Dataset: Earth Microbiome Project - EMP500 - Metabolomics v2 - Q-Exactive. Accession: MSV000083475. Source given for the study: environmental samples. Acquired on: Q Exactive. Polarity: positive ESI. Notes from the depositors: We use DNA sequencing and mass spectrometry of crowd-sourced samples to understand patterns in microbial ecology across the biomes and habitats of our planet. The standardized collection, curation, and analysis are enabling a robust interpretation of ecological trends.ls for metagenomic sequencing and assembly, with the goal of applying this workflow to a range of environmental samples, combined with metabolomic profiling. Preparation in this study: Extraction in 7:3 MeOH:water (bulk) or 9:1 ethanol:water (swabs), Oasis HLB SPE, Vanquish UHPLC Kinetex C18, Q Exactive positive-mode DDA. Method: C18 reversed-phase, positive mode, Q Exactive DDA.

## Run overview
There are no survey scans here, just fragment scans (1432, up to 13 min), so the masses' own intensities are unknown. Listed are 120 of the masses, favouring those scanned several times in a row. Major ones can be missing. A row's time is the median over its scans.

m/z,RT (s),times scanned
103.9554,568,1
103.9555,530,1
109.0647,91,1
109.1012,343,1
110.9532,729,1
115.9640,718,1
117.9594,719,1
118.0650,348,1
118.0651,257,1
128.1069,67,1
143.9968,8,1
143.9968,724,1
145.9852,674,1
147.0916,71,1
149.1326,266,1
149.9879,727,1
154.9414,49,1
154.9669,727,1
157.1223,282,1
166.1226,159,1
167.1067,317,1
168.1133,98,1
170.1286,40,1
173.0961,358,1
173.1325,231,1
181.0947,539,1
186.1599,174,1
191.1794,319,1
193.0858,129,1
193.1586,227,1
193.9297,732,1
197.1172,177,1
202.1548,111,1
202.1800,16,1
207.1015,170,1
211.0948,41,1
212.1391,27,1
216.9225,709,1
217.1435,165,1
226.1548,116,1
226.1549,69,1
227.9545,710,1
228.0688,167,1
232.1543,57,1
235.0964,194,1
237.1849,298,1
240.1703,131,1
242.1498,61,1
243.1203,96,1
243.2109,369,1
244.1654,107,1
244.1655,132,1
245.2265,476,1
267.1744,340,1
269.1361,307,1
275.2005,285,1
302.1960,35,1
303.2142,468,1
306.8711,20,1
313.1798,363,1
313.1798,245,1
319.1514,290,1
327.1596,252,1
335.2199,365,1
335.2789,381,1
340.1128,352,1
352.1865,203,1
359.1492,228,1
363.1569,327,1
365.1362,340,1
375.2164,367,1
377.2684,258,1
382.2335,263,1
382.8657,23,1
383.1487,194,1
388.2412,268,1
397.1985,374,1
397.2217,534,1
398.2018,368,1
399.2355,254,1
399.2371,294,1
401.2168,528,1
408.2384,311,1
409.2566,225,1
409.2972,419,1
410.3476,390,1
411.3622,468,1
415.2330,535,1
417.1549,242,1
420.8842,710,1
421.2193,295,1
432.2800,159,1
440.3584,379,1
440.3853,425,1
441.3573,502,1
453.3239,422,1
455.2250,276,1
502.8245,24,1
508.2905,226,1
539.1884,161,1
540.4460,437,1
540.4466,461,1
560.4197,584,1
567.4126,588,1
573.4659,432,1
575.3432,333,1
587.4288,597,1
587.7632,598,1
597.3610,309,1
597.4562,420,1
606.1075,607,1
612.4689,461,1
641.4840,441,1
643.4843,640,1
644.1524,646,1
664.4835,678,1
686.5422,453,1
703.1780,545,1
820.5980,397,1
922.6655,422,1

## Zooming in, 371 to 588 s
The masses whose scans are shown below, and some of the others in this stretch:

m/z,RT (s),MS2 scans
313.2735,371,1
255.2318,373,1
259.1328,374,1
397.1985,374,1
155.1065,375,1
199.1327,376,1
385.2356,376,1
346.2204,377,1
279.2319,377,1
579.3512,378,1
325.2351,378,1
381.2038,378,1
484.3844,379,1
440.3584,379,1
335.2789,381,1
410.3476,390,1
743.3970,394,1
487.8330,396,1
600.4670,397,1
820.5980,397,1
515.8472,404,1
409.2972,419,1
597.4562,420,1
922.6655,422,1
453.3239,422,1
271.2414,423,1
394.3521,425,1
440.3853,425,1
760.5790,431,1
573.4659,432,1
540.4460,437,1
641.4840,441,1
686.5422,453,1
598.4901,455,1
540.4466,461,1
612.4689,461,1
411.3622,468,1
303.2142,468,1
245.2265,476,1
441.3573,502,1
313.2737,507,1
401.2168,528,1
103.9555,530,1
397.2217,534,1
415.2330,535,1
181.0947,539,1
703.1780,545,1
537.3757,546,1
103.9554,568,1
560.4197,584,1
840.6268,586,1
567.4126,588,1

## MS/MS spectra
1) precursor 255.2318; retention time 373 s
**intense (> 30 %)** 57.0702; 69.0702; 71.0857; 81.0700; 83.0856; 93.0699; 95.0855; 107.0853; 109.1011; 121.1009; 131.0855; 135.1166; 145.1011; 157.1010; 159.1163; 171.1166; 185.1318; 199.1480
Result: Composition C16H31O2+; not identified further. Estimated probability 1.00.
Peak formulas, by exact mass:
  m/z 57.0702 C4H9+
  m/z 69.0702 C5H9+
  m/z 71.0857 C5H11+
  m/z 81.0700 C6H9+
  m/z 83.0856 C6H11+
  m/z 93.0699 C7H9+
  m/z 95.0855 C7H11+
  m/z 107.0853 C8H11+
  m/z 109.1011 C8H13+
  m/z 121.1009 C9H13+
  m/z 135.1166 C10H15+

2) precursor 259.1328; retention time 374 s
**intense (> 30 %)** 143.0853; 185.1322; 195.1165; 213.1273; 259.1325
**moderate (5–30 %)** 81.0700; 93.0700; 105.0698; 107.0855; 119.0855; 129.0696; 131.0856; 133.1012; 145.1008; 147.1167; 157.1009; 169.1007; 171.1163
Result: Composition C16H19O3+; not identified further. Estimated probability 0.96.
Candidates, with the chance of each:
  Oidiodendronic acid, CC1(C(=O)O)CCCC2(C)C3=CC(=O)OCC3=CCC12 as [M+H-H2O]+: 0.05
  C=C1C(=O)OC2C1CCC(=C)C1CC(C=O)C(=C)C12 as [M+H]+: 0.04
  C=C1C(=O)OC2C1CCC(C(=O)O)=CCCC1(C)CC21 as [M+H-H2O]+: 0.03
  other: 0.88
Peak formulas, by exact mass:
  m/z 81.0700 C6H9+
  m/z 93.0700 C7H9+
  m/z 105.0698 C8H9+
  m/z 107.0855 C8H11+
  m/z 119.0855 C9H11+
  m/z 129.0696 C10H9+
  m/z 131.0856 C10H11+
  m/z 133.1012 C10H13+
  m/z 143.0853 C11H11+
  m/z 145.1008 C11H13+
  m/z 147.1167 C11H15+
  m/z 157.1009 C12H13+
  m/z 169.1007 C13H13+ (C3H6O3 lost)
  m/z 171.1163 C13H15+ (C3H4O3 lost)
  m/z 185.1322 C14H17+ (C2H2O3 lost)
  m/z 195.1165 C15H15+ (CH2O2 + H2O lost)
  m/z 213.1273 C15H17O+ (CH2O2 lost)
  m/z 259.1325 precursor

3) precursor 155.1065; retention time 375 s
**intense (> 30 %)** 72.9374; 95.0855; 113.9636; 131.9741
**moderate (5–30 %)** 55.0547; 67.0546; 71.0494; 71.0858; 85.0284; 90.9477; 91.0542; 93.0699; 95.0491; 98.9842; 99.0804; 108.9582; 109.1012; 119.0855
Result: Likely formula C9H14O2 ([M+H]+, ion C9H15O2+). Some main peaks are unassigned, so the spectrum may be mixed.

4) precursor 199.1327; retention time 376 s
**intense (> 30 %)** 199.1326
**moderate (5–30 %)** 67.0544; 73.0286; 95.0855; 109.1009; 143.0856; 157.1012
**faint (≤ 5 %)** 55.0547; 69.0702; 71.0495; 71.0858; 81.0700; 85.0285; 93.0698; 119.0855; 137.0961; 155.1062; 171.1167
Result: Composition C11H19O3+; not identified further. Estimated probability 0.99.
Peak formulas, by exact mass:
  m/z 55.0547 C4H7+
  m/z 67.0544 C5H7+
  m/z 69.0702 C5H9+
  m/z 71.0495 C4H7O+
  m/z 71.0858 C5H11+
  m/z 73.0286 C3H5O2+
  m/z 81.0700 C6H9+
  m/z 85.0285 C4H5O2+
  m/z 93.0698 C7H9+
  m/z 95.0855 C7H11+
  m/z 109.1009 C8H13+ (C3H6O3 lost)
  m/z 119.0855 C9H11+
  m/z 137.0961 C9H13O+ (C2H6O2 lost)
  m/z 155.1062 C9H15O2+ (C2H4O lost)
  m/z 199.1326 precursor

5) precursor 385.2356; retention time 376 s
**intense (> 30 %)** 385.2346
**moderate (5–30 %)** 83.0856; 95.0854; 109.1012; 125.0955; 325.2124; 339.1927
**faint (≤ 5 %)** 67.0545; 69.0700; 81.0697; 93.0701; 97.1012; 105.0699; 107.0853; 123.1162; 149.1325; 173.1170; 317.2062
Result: Neutral losses: C2H6O to 339.1927. Low-mass fragments fit 173.1170 C9H17O3+, 149.1325 C11H17+, 109.1012 C8H13+, 107.0853 C8H11+, 105.0699 C8H9+, 97.1012 C7H13+, 95.0854 C7H11+, 93.0701 C7H9+, 83.0856 C6H11+, 81.0697 C6H9+, 69.0700 C5H9+, 67.0545 C5H7+.

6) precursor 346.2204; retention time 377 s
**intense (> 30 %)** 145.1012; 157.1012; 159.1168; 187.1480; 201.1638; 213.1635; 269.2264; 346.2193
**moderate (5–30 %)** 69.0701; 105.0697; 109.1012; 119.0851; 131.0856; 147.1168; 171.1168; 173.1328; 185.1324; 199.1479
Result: Ion formula probably C21H32NOS+. Estimated probability 0.58.
Peak formulas, by exact mass:
  m/z 69.0701 C5H9+
  m/z 105.0697 C8H9+
  m/z 109.1012 C8H13+
  m/z 119.0851 C9H11+
  m/z 131.0856 C10H11+
  m/z 145.1012 C11H13+
  m/z 147.1168 C11H15+
  m/z 157.1012 C12H13+
  m/z 159.1168 C12H15+
  m/z 171.1168 C13H15+
  m/z 173.1328 C13H17+
  m/z 185.1324 C14H17+
  m/z 187.1480 C14H19+
  m/z 199.1479 C15H19+
  m/z 201.1638 C15H21+
  m/z 213.1635 C16H21+
  m/z 269.2264 C20H29+ (CH3NOS lost)
  m/z 346.2193 precursor

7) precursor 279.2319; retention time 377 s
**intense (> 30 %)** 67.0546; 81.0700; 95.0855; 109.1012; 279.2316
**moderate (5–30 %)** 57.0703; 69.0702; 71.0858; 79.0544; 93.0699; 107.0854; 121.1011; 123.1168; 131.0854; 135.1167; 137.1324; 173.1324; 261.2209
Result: Composition C18H31O2+; not identified further. Estimated probability 1.00. Class: Fatty Acyls.
Peak formulas, by exact mass:
  m/z 57.0703 C4H9+
  m/z 67.0546 C5H7+
  m/z 69.0702 C5H9+
  m/z 71.0858 C5H11+
  m/z 79.0544 C6H7+
  m/z 81.0700 C6H9+
  m/z 93.0699 C7H9+
  m/z 95.0855 C7H11+
  m/z 107.0854 C8H11+
  m/z 109.1012 C8H13+
  m/z 121.1011 C9H13+
  m/z 123.1168 C9H15+
  m/z 131.0854 C10H11+
  m/z 135.1167 C10H15+
  m/z 137.1324 C10H17+
  m/z 261.2209 C18H29O+ (H2O lost)
  m/z 279.2316 precursor

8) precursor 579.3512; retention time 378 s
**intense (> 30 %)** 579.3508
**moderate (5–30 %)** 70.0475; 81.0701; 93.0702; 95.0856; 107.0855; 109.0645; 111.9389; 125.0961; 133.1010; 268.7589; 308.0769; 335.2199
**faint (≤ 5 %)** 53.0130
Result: Ion formula probably C30H52NaO9+. This ion alone may not settle the call. Estimated probability 0.56.
Peak formulas, by exact mass:
  m/z 81.0701 C6H9+
  m/z 93.0702 C7H9+
  m/z 95.0856 C7H11+
  m/z 107.0855 C8H11+
  m/z 109.0645 C7H9O+
  m/z 125.0961 C8H13O+
  m/z 133.1010 C10H13+
  m/z 335.2199 C18H32NaO4+
  m/z 579.3508 precursor

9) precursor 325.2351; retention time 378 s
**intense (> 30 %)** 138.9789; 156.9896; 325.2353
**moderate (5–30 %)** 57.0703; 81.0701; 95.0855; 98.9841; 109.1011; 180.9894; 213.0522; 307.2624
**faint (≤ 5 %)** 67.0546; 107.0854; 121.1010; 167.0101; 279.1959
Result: Ion formula probably C17H34NaO4+.

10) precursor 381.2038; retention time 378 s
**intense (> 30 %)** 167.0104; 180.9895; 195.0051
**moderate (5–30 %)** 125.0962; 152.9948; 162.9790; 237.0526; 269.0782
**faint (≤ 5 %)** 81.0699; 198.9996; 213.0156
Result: Ion formula probably C17H34O7P+. Estimated probability 0.51.
Peak formulas, by exact mass:
  m/z 81.0699 C6H9+
  m/z 125.0962 C8H13O+
  m/z 152.9948 C3H6O5P+
  m/z 162.9790 C4H4O5P+
  m/z 167.0104 C4H8O5P+
  m/z 180.9895 C4H6O6P+
  m/z 195.0051 C5H8O6P+
  m/z 198.9996 C4H8O7P+
  m/z 213.0156 C5H10O7P+
  m/z 237.0526 C8H14O6P+
  m/z 269.0782 C9H18O7P+

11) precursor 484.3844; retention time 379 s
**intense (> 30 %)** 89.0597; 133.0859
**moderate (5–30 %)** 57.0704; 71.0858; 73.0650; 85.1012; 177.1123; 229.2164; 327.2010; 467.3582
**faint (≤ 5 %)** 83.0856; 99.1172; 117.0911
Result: Tentatively CCCCCCCCCCOCCOCCOCCOCCOCCOCCOCCO or a related isomer (C24H50O8, [M+NH4]+). Estimated probability 0.68. Class: Organooxygen compounds.
Peak formulas, by exact mass:
  m/z 57.0704 C4H9+
  m/z 71.0858 C5H11+
  m/z 73.0650 C4H9O+
  m/z 83.0856 C6H11+
  m/z 85.1012 C6H13+
  m/z 89.0597 C4H9O2+
  m/z 99.1172 C7H15+
  m/z 117.0911 C6H13O2+
  m/z 133.0859 C6H13O3+
  m/z 177.1123 C8H17O4+
  m/z 229.2164 C14H29O2+
  m/z 327.2010 C14H31O8+
  m/z 467.3582 C24H51O8+ (NH3 lost)

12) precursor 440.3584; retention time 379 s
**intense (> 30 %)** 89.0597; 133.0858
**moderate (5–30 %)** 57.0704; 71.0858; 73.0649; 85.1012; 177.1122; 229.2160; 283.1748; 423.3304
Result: Tentatively CCCCCCCCCCOCCOCCOCCOCCOCCOCCO or a related isomer (C22H46O7, [M+NH4]+). Estimated probability 0.64. Class: Organooxygen compounds.
Peak formulas, by exact mass:
  m/z 57.0704 C4H9+
  m/z 71.0858 C5H11+
  m/z 73.0649 C4H9O+
  m/z 85.1012 C6H13+
  m/z 89.0597 C4H9O2+
  m/z 133.0858 C6H13O3+
  m/z 177.1122 C8H17O4+
  m/z 229.2160 C14H29O2+
  m/z 283.1748 C12H27O7+
  m/z 423.3304 C22H47O7+ (NH3 lost)

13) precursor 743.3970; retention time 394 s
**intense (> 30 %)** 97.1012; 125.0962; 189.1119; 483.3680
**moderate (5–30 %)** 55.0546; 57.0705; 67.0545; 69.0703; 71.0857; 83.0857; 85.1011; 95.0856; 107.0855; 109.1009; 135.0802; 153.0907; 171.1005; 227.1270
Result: Tentatively the lipid PI 25:1;O2 (C34H63O15P, [M+H]+). Estimated probability 0.64.
Peak formulas, by exact mass:
  m/z 55.0546 C4H7+
  m/z 57.0705 C4H9+
  m/z 67.0545 C5H7+
  m/z 69.0703 C5H9+
  m/z 71.0857 C5H11+
  m/z 83.0857 C6H11+
  m/z 85.1011 C6H13+
  m/z 95.0856 C7H11+
  m/z 97.1012 C7H13+
  m/z 107.0855 C8H11+
  m/z 109.1009 C8H13+
  m/z 125.0962 C8H13O+
  m/z 135.0802 C9H11O+
  m/z 153.0907 C9H13O2+
  m/z 189.1119 C9H17O4+
  m/z 227.1270 C12H19O4+
  m/z 483.3680 C28H51O6+

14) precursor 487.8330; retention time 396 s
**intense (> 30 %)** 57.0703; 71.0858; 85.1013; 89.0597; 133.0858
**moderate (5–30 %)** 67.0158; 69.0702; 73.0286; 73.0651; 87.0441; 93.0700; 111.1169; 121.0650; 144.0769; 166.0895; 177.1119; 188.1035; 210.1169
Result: Low-mass fragments fit 144.0769 C5H10N3O2+, 133.0858 C6H13O3+, 121.0650 C8H9O+, 111.1169 C8H15+, 93.0700 C7H9+, 89.0597 C4H9O2+, 87.0441 C4H7O2+, 85.1013 C6H13+, 73.0651 C4H9O+, 73.0286 C3H5O2+, 71.0858 C5H11+, 69.0702 C5H9+, 57.0703 C4H9+.

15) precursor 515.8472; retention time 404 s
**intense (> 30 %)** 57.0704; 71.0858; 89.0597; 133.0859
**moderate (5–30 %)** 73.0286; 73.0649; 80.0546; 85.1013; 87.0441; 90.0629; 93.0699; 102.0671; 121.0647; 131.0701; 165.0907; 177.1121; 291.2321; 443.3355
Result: Low-mass fragments fit 133.0859 C6H13O3+, 131.0701 C6H11O3+, 121.0647 C8H9O+, 93.0699 C7H9+, 89.0597 C4H9O2+, 87.0441 C4H7O2+, 85.1013 C6H13+, 73.0649 C4H9O+, 73.0286 C3H5O2+, 71.0858 C5H11+, 57.0704 C4H9+.

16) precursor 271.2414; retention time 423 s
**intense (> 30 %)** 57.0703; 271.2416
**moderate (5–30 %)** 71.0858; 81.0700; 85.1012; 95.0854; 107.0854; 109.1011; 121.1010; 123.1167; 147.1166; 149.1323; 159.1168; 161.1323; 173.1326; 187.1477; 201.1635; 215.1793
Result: Ion formula probably C20H31+. This ion alone may not settle the call. Estimated probability 0.88.
Peak formulas, by exact mass:
  m/z 57.0703 C4H9+
  m/z 71.0858 C5H11+
  m/z 81.0700 C6H9+
  m/z 85.1012 C6H13+
  m/z 95.0854 C7H11+
  m/z 107.0854 C8H11+
  m/z 109.1011 C8H13+
  m/z 121.1010 C9H13+
  m/z 123.1167 C9H15+
  m/z 147.1166 C11H15+
  m/z 149.1323 C11H17+
  m/z 159.1168 C12H15+
  m/z 161.1323 C12H17+
  m/z 173.1326 C13H17+ (C7H14 lost)
  m/z 187.1477 C14H19+ (C6H12 lost)
  m/z 201.1635 C15H21+ (C5H10 lost)
  m/z 215.1793 C16H23+ (C4H8 lost)
  m/z 271.2416 precursor

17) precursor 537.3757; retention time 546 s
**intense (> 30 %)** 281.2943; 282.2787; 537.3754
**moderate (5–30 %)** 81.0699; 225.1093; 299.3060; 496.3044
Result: Ion formula probably C29H54NaO7+. Some main peaks are unassigned, so the spectrum may be mixed.

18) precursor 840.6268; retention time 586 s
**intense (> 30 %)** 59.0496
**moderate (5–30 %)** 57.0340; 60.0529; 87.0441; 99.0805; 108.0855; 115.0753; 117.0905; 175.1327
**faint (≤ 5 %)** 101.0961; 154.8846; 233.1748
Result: Low-mass fragments fit 117.0905 C6H13O2+, 115.0753 C6H11O2+, 99.0805 C6H11O+, 87.0441 C4H7O2+, 59.0496 C3H7O+.

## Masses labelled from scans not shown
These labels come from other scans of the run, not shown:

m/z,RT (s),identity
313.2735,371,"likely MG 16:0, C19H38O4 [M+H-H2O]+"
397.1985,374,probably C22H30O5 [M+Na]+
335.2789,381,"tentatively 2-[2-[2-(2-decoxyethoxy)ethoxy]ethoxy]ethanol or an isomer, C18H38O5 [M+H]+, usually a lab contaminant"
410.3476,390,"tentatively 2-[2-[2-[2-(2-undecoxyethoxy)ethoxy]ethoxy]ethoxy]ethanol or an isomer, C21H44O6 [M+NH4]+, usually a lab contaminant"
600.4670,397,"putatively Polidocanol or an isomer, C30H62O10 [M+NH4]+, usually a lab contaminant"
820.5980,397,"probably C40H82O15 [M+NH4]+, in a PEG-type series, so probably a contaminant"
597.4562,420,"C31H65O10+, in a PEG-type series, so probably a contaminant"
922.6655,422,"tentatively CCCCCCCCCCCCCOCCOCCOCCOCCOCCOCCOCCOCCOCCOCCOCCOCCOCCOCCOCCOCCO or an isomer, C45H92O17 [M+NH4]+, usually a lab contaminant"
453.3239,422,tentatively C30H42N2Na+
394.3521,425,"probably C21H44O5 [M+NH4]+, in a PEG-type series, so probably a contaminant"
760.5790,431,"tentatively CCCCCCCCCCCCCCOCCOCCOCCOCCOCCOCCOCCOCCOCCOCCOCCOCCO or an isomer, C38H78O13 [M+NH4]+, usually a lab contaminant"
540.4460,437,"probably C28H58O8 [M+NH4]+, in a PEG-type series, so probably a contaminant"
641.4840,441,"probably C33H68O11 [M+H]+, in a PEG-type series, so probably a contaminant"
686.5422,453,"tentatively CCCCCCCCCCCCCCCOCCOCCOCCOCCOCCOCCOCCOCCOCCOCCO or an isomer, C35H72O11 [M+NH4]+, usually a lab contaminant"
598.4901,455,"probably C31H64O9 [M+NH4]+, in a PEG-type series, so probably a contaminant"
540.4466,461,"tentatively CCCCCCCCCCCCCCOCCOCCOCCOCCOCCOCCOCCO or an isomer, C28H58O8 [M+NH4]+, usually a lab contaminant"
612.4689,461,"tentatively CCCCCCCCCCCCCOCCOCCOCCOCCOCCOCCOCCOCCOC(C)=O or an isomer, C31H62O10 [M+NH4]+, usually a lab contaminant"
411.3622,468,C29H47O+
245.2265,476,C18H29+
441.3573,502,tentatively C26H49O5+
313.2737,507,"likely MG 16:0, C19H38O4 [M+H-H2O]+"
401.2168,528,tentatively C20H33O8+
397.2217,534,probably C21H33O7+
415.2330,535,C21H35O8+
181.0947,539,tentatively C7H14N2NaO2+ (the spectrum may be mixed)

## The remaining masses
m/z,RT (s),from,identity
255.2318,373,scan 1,C16H31O2+
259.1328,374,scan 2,C16H19O3+
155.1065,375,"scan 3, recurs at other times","probably C9H14O2 [M+H]+ (the spectrum may be mixed) (perhaps background, or a peak's tail)"
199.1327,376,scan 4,C11H19O3+
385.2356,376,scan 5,unlabelled
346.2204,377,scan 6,tentatively C21H32NOS+
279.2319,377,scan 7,C18H31O2+
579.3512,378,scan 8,tentatively C30H52NaO9+
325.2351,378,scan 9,tentatively C17H34NaO4+
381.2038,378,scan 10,tentatively C17H34O7P+
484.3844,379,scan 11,"tentatively CCCCCCCCCCOCCOCCOCCOCCOCCOCCOCCO or an isomer, C24H50O8 [M+NH4]+, usually a lab contaminant"
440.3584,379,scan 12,"tentatively CCCCCCCCCCOCCOCCOCCOCCOCCOCCO or an isomer, C22H46O7 [M+NH4]+, usually a lab contaminant"
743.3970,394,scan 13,"tentatively PI 25:1;O2, C34H63O15P [M+H]+"
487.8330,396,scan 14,unlabelled
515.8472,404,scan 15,unlabelled
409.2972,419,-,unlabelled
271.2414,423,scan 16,tentatively C20H31+
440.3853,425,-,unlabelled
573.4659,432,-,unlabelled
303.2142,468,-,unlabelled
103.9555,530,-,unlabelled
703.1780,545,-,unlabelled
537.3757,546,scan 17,tentatively C29H54NaO7+ (the spectrum may be mixed)
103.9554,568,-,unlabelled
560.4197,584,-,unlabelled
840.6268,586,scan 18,unlabelled
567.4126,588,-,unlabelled